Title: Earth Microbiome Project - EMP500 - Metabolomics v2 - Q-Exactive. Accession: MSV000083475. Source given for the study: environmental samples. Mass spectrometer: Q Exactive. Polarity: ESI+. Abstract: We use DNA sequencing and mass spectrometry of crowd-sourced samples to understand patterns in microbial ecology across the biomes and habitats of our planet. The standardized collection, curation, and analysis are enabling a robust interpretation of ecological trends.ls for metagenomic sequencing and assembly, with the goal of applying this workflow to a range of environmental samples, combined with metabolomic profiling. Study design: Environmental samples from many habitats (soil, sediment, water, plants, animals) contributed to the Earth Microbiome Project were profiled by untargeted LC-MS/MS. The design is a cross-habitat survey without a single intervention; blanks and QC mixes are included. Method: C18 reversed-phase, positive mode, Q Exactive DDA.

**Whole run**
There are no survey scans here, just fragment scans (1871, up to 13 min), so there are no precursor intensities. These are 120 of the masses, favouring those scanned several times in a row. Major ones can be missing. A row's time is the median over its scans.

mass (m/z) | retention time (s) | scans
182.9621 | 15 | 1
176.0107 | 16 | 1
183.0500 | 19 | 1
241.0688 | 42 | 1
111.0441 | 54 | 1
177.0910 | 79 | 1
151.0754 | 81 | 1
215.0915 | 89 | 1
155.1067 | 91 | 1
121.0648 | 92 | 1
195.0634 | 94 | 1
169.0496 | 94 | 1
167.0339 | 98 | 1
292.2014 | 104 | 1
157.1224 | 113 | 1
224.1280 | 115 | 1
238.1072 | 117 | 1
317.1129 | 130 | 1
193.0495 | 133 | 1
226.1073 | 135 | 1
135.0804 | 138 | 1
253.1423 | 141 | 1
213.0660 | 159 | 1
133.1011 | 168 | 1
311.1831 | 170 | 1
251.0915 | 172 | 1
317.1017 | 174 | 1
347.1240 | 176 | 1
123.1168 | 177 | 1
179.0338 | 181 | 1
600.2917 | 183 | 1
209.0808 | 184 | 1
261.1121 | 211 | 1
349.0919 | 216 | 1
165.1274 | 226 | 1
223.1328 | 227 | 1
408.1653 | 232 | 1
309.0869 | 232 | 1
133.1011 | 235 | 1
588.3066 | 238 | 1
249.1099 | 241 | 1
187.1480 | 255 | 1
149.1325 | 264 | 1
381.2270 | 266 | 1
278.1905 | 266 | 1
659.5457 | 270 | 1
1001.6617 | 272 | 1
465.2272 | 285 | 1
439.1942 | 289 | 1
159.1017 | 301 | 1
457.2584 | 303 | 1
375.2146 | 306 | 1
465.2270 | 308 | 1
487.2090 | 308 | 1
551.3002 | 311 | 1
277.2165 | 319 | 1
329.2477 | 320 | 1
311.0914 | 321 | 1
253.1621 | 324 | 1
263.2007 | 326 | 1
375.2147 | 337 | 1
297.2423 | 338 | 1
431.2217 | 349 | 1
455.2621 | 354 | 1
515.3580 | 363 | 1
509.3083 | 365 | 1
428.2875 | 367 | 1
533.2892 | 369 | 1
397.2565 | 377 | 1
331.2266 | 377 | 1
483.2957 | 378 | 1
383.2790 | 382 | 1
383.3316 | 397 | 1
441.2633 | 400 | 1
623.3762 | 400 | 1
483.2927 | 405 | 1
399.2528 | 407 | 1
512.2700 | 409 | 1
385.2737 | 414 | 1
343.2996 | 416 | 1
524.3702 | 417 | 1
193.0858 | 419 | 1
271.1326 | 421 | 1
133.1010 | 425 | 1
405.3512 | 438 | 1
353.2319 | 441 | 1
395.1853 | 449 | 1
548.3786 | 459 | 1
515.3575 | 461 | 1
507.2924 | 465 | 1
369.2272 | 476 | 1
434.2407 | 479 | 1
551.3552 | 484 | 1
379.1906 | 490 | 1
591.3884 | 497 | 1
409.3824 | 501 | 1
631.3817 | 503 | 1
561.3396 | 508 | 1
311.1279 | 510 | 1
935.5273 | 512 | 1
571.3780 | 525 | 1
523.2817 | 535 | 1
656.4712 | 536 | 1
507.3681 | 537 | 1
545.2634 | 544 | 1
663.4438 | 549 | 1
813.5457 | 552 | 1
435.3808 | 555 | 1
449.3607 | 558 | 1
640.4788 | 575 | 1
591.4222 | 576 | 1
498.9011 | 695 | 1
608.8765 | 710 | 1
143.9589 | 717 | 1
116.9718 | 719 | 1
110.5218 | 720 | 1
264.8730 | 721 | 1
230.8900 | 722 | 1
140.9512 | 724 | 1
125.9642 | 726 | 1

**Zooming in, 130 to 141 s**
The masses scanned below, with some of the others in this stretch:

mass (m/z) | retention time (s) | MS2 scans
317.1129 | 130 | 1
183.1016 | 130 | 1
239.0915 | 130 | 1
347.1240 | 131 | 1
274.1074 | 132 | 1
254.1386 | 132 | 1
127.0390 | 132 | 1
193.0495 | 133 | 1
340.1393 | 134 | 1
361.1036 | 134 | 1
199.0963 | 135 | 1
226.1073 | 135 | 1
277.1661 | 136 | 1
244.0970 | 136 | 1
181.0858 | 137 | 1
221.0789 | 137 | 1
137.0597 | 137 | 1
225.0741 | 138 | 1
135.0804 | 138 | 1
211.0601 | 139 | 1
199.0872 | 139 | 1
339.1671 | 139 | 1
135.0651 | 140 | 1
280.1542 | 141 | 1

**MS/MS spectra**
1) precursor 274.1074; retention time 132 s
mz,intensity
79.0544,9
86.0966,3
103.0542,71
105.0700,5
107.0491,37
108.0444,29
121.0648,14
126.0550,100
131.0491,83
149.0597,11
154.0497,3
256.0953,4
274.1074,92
Ion formula C15H16NO4+; adduct and structure open.
Chance of each structure for C15H15NO4 [M+H]+: Cc1cc(O)cc(=O)n1C(Cc1ccccc1)C(=O)O: 18%; Cc1c(O)c(=O)ccn1C(Cc1ccccc1)C(=O)O: 16%; not listed: 66%
Peaks: m/z 79.0544 C6H7+; m/z 103.0542 C8H7+; m/z 105.0700 C8H9+; m/z 107.0491 C7H7O+; m/z 108.0444 C6H6NO+; m/z 121.0648 C8H9O+; m/z 126.0550 C6H8NO2+; m/z 131.0491 C9H7O+; m/z 149.0597 C9H9O2+; m/z 274.1074 precursor

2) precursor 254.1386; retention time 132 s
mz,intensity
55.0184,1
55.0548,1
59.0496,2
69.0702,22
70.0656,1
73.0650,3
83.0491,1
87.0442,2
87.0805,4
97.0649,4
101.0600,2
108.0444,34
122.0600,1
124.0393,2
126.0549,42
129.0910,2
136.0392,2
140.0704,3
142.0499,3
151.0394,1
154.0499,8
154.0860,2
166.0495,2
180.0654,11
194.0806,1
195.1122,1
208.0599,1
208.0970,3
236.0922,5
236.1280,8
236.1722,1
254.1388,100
Ion formula C13H20NO4+; adduct and structure open.
Peaks: m/z 59.0496 C3H7O+; m/z 69.0702 C5H9+; m/z 73.0650 C4H9O+; m/z 87.0442 C4H7O2+; m/z 87.0805 C5H11O+; m/z 97.0649 C6H9O+; m/z 101.0600 C5H9O2+; m/z 108.0444 C6H6NO+; m/z 124.0393 C6H6NO2+; m/z 126.0549 C6H8NO2+; m/z 140.0704 C7H10NO2+; m/z 142.0499 C6H8NO3+; m/z 154.0499 C7H8NO3+; m/z 166.0495 C8H8NO3+ (loss of C5H12O); m/z 180.0654 C9H10NO3+ (loss of C4H10O); m/z 208.0970 C11H14NO3+ (loss of C2H6O); m/z 236.1280 C13H18NO3+ (loss of H2O); m/z 254.1388 precursor

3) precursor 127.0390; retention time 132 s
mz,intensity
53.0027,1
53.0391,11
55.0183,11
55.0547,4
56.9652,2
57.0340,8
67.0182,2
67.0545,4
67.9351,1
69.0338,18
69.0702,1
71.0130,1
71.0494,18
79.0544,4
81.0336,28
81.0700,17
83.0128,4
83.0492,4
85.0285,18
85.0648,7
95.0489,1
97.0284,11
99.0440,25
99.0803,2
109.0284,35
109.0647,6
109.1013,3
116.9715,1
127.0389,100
Ion formula C6H7O3+; adduct and structure open.
Peaks: m/z 53.0391 C4H5+ (loss of C2H2O3); m/z 55.0183 C3H3O+ (loss of C3H4O2); m/z 55.0547 C4H7+ (loss of C2O3); m/z 57.0340 C3H5O+ (loss of C3H2O2); m/z 67.0182 C4H3O+ (loss of C2H4O2); m/z 69.0338 C4H5O+ (loss of C2H2O2); m/z 71.0494 C4H7O+ (loss of C2O2); m/z 81.0336 C5H5O+ (loss of CH2O2); m/z 83.0128 C4H3O2+ (loss of C2H4O); m/z 83.0492 C5H7O+ (loss of CO2); m/z 85.0285 C4H5O2+ (loss of C2H2O); m/z 97.0284 C5H5O2+ (loss of CH2O); m/z 99.0440 C5H7O2+ (loss of CO); m/z 109.0284 C6H5O2+ (loss of H2O); m/z 127.0389 precursor

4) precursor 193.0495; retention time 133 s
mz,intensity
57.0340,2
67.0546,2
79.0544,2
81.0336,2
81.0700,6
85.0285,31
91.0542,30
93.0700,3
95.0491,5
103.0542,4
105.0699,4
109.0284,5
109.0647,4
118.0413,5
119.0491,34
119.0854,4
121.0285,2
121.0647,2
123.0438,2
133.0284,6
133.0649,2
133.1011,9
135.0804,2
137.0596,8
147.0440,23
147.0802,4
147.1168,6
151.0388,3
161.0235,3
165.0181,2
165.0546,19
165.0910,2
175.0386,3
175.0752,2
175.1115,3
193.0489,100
C10H9O4+; most likely C10H8O4 as [M+H]+. No structure assigned.
Peaks: m/z 57.0340 C3H5O+; m/z 79.0544 C6H7+; m/z 81.0336 C5H5O+; m/z 85.0285 C4H5O2+; m/z 91.0542 C7H7+; m/z 93.0700 C7H9+ (loss of C3O4); m/z 95.0491 C6H7O+ (loss of C4H2O3); m/z 103.0542 C8H7+ (loss of C2H2O4); m/z 105.0699 C8H9+ (loss of C2O4); m/z 109.0284 C6H5O2+ (loss of C4H4O2); m/z 109.0647 C7H9O+ (loss of C3O3); m/z 118.0413 C8H6O+•; m/z 119.0491 C8H7O+ (loss of C2H2O3); m/z 121.0285 C7H5O2+ (loss of C3H4O2); m/z 121.0647 C8H9O+ (loss of C2O3); m/z 123.0438 C7H7O2+ (loss of C3H2O2); m/z 133.0284 C8H5O2+ (loss of C2H4O2); m/z 137.0596 C8H9O2+ (loss of C2O2); m/z 147.0440 C9H7O2+ (loss of CH2O2); m/z 151.0388 C8H7O3+ (loss of C2H2O); m/z 161.0235 C9H5O3+ (loss of CH4O); m/z 165.0181 C8H5O4+ (loss of C2H4); m/z 165.0546 C9H9O3+ (loss of CO); m/z 175.0386 C10H7O3+ (loss of H2O); m/z 193.0489 precursor

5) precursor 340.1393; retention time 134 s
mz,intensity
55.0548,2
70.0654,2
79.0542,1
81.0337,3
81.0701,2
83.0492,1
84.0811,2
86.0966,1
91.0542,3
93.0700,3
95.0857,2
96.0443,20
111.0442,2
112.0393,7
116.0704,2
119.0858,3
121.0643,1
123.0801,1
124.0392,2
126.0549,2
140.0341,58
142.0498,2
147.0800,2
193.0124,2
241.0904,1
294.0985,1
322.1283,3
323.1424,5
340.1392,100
C16H22NO7+; most likely C16H21NO7 as [M+H]+. No structure assigned.
Peaks: m/z 70.0654 C4H8N+; m/z 81.0337 C5H5O+; m/z 91.0542 C7H7+; m/z 93.0700 C7H9+; m/z 96.0443 C5H6NO+; m/z 111.0442 C6H7O2+; m/z 112.0393 C5H6NO2+; m/z 119.0858 C9H11+; m/z 126.0549 C6H8NO2+; m/z 140.0341 C6H6NO3+; m/z 322.1283 C16H20NO6+ (loss of H2O); m/z 340.1392 precursor

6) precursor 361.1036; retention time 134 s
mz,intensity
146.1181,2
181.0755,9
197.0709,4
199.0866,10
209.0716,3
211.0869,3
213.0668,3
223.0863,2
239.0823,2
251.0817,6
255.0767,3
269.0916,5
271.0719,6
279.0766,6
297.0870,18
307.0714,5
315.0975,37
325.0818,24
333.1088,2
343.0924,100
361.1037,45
Losses from the precursor: H2O to 343.0924, 2 H2O to 325.0818, CH2O2 to 315.0975, CH2O2 + H2O to 297.0870. Tentative formulas, best first: C17H17N2O7+, score 0.89. The first would be C17H16N2O7 as [M+H]+. Under C17H17N2O7+: assigned ions: 343.0924 C17H15N2O6+, 325.0818 C17H13N2O5+, 315.0975 C16H15N2O5+, 307.0714 C17H11N2O4+, 297.0870 C16H13N2O4+, 279.0766 C16H11N2O3+, 271.0719 C14H11N2O4+, 269.0916 C15H13N2O3+, 251.0817 C15H11N2O2+, 199.0866 C12H11N2O+, 197.0709 C12H9N2O+, 181.0755 C12H9N2+.

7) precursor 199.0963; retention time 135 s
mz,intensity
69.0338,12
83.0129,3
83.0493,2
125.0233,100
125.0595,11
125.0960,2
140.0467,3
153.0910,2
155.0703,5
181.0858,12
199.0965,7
C10H15O4+; most likely C10H14O4 as [M+H]+. No structure assigned. Class: Pyrans.
Chance of each structure for C10H14O4 [M+H]+: Germicidin M, Cc1c(O)cc(C(C)C(C)O)oc1=O: 45%; not listed: 55%
Peaks: m/z 69.0338 C4H5O+; m/z 125.0233 C6H5O3+ (loss of C4H10O); m/z 125.0595 C7H9O2+ (loss of C3H6O2); m/z 155.0703 C8H11O3+ (loss of C2H4O); m/z 181.0858 C10H13O3+ (loss of H2O); m/z 199.0965 precursor

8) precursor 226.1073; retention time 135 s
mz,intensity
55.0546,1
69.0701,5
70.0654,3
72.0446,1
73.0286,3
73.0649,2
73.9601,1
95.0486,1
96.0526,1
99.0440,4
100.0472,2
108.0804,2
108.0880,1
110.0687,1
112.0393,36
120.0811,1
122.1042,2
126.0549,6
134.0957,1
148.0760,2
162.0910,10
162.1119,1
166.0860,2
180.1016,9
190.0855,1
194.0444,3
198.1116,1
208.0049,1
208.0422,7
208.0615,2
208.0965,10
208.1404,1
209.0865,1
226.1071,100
C11H16NO4+; most likely C11H15NO4 as [M+H]+. No structure assigned.
Peaks: m/z 69.0701 C5H9+; m/z 70.0654 C4H8N+; m/z 73.0286 C3H5O2+; m/z 73.0649 C4H9O+; m/z 99.0440 C5H7O2+; m/z 108.0804 C7H10N+; m/z 112.0393 C5H6NO2+; m/z 126.0549 C6H8NO2+; m/z 134.0957 C9H12N+ (loss of C2H4O4); m/z 148.0760 C9H10NO+ (loss of C2H6O3); m/z 162.0910 C10H12NO+ (loss of CH2O2 + H2O); m/z 166.0860 C9H12NO2+ (loss of C2H4O2); m/z 180.1016 C10H14NO2+ (loss of CH2O2); m/z 190.0855 C11H12NO2+ (loss of 2 H2O); m/z 208.0965 C11H14NO3+ (loss of H2O); m/z 226.1071 precursor

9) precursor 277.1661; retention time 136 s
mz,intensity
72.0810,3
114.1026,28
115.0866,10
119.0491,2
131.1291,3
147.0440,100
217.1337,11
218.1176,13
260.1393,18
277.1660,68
Formula C14H20N4O2, ion [M+H]+. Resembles Coumaroyl agmatine (NC(N)=NCCCCNC(=O)C=Cc1ccc(O)cc1) but not peak for peak; possibly an isomer.
Peaks: m/z 72.0810 C4H10N+; m/z 114.1026 C5H12N3+; m/z 115.0866 C5H11N2O+; m/z 119.0491 C8H7O+; m/z 131.1291 C5H15N4+; m/z 147.0440 C9H7O2+; m/z 217.1337 C13H17N2O+ (loss of CH4N2O); m/z 218.1176 C13H16NO2+ (loss of CH5N3); m/z 260.1393 C14H18N3O2+ (loss of NH3); m/z 277.1660 precursor

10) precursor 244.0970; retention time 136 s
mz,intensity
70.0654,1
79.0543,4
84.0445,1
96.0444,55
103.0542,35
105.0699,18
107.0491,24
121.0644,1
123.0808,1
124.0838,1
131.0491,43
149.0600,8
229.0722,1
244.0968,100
Ion formula C14H14NO3+; adduct and structure open.
Peaks: m/z 79.0543 C6H7+; m/z 96.0444 C5H6NO+; m/z 103.0542 C8H7+; m/z 105.0699 C8H9+; m/z 107.0491 C7H7O+; m/z 131.0491 C9H7O+; m/z 149.0600 C9H9O2+ (loss of C5H5NO); m/z 244.0968 precursor

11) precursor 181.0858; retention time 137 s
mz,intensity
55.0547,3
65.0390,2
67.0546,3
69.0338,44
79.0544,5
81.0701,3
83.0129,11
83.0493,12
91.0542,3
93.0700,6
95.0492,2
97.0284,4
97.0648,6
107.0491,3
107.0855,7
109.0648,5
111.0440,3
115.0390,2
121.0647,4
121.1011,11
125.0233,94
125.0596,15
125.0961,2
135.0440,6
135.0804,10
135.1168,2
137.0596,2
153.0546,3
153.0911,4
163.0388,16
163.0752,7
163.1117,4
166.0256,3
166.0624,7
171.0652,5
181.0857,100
Elutes with scan 7, and the two masses fit one molecule, C10H14O4, as [M+H]+ there and [M+H-H2O]+ here. So this ion is probably C10H13O3+.
Peaks: m/z 69.0338 C4H5O+; m/z 79.0544 C6H7+; m/z 83.0129 C4H3O2+ (loss of C6H10O); m/z 83.0493 C5H7O+ (loss of C5H6O2); m/z 93.0700 C7H9+ (loss of C3H4O3); m/z 97.0284 C5H5O2+ (loss of C5H8O); m/z 97.0648 C6H9O+ (loss of C4H4O2); m/z 107.0855 C8H11+ (loss of C2H2O3); m/z 109.0648 C7H9O+ (loss of C3H4O2); m/z 121.0647 C8H9O+ (loss of C2H4O2); m/z 125.0233 C6H5O3+ (loss of C4H8); m/z 125.0596 C7H9O2+ (loss of C3H4O); m/z 135.0440 C8H7O2+ (loss of C2H6O); m/z 135.0804 C9H11O+ (loss of CH2O2); m/z 153.0911 C9H13O2+ (loss of CO); m/z 163.0752 C10H11O2+ (loss of H2O); m/z 181.0857 precursor

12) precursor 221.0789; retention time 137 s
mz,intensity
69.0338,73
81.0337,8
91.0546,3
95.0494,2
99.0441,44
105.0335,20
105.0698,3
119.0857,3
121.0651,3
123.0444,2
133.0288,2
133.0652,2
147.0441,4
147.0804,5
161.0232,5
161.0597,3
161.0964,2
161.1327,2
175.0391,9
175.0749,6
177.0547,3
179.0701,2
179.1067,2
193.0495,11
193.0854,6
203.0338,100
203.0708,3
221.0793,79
Comes out with scan 7, and the two masses fit one molecule, C10H14O4, as [M+H]+ there and [M+Na]+ here. That would make the ion C10H14NaO4+.
Peaks: m/z 69.0338 C4H5O+; m/z 81.0337 C5H5O+; m/z 99.0441 C5H7O2+; m/z 105.0335 C7H5O+; m/z 147.0441 C9H7O2+; m/z 147.0804 C10H11O+; m/z 221.0793 precursor

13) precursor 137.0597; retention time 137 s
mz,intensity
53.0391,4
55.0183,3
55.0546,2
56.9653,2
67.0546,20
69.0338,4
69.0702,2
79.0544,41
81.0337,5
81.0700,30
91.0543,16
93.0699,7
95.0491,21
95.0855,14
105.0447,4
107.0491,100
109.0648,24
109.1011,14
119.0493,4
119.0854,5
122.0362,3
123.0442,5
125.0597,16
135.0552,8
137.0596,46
Ion formula C8H9O2+; adduct and structure open.
Peaks: m/z 67.0546 C5H7+ (loss of C3H2O2); m/z 79.0544 C6H7+ (loss of C2H2O2); m/z 81.0337 C5H5O+ (loss of C3H4O); m/z 81.0700 C6H9+ (loss of C2O2); m/z 91.0543 C7H7+ (loss of CH2O2); m/z 93.0699 C7H9+ (loss of CO2); m/z 95.0491 C6H7O+ (loss of C2H2O); m/z 107.0491 C7H7O+ (loss of CH2O); m/z 109.0648 C7H9O+ (loss of CO); m/z 123.0442 C7H7O2+ (loss of CH2)

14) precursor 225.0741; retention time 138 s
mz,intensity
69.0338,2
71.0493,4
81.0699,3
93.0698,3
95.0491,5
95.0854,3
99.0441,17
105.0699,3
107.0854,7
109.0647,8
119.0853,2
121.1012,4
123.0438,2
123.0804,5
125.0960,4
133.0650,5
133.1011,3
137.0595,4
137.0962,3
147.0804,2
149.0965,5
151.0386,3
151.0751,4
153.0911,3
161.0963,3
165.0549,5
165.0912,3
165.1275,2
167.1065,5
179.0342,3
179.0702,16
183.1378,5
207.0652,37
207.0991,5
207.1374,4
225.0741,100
Ion formula probably C9H14NaO5+. The call may need more than this one scan.

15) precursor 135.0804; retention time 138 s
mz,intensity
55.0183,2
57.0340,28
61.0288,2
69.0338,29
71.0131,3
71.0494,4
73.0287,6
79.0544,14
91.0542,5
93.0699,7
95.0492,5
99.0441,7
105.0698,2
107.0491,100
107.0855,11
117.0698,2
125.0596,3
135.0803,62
Ion formula C9H11O+; adduct and structure open.
Peaks: m/z 57.0340 C3H5O+ (loss of C6H6); m/z 69.0338 C4H5O+ (loss of C5H6); m/z 71.0494 C4H7O+ (loss of C5H4); m/z 79.0544 C6H7+ (loss of C3H4O); m/z 91.0542 C7H7+ (loss of C2H4O); m/z 93.0699 C7H9+ (loss of C2H2O); m/z 95.0492 C6H7O+ (loss of C3H4); m/z 107.0491 C7H7O+ (loss of C2H4); m/z 107.0855 C8H11+ (loss of CO); m/z 135.0803 precursor

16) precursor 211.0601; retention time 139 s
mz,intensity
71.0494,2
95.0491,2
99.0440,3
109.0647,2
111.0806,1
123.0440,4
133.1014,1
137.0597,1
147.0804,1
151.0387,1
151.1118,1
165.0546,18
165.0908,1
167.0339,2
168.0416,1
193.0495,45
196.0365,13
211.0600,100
C10H11O5+; most likely C10H10O5 as [M+H]+. No structure assigned.
Peaks: m/z 99.0440 C5H7O2+; m/z 109.0647 C7H9O+; m/z 123.0440 C7H7O2+ (loss of C3H4O3); m/z 165.0546 C9H9O3+ (loss of CH2O2); m/z 167.0339 C8H7O4+ (loss of C2H4O); m/z 193.0495 C10H9O4+ (loss of H2O); m/z 196.0365 C9H8O5+•; m/z 211.0600 precursor

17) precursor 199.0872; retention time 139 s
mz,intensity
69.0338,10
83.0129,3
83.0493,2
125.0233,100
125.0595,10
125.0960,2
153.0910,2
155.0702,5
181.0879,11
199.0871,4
Small ions: 69.0338 C4H5O+.

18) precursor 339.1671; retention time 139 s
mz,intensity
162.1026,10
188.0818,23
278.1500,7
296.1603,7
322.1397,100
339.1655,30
C15H23N4O5+; most likely C15H22N4O5 as [M+H]+. No structure assigned.
Chance of each structure for C15H22N4O5 [M+H]+: Cc1cc2nc(NC(N)=O)n(CC(O)C(O)C(O)CO)c2cc1C (in silico): 14%; not listed: 86%
Peaks: m/z 162.1026 C9H12N3+; m/z 188.0818 C10H10N3O+; m/z 278.1500 C14H20N3O3+ (loss of CH3NO2); m/z 296.1603 C14H22N3O4+ (loss of HNCO); m/z 322.1397 C15H20N3O5+ (loss of NH3); m/z 339.1655 precursor

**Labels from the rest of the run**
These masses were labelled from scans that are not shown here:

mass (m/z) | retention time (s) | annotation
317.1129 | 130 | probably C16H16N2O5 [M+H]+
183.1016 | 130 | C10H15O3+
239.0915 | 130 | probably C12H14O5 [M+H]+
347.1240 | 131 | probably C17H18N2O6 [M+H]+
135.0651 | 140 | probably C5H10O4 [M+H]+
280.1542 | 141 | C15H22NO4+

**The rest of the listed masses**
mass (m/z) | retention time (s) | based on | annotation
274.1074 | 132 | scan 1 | C15H16NO4+
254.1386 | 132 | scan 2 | C13H20NO4+
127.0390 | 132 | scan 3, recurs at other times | C6H7O3+ (perhaps background, or a peak's tail)
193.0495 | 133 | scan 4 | probably C10H8O4 [M+H]+
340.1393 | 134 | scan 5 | probably C16H21NO7 [M+H]+
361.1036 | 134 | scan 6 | unlabelled
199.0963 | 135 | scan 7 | probably C10H14O4 [M+H]+
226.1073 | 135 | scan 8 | probably C11H15NO4 [M+H]+
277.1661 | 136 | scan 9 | tentatively Coumaroyl agmatine or an isomer, C14H20N4O2 [M+H]+
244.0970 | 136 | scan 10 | C14H14NO3+
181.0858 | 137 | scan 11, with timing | probably [M+H-H2O]+ of the molecule that gives 199.0963 (C10H14O4)
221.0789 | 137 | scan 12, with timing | probably [M+Na]+ of the molecule that gives 199.0963 (C10H14O4)
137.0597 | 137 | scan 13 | C8H9O2+
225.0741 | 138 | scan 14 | tentatively C9H14NaO5+
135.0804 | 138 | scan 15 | C9H11O+
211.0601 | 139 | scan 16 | probably C10H10O5 [M+H]+
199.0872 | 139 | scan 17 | unlabelled
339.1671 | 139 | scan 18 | probably C15H22N4O5 [M+H]+

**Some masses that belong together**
- At 135 s, 3 masses probably come from one molecule, C10H14O4: 199.0963 [M+H]+, 221.0789 [M+Na]+ and 181.0858 [M+H-H2O]+.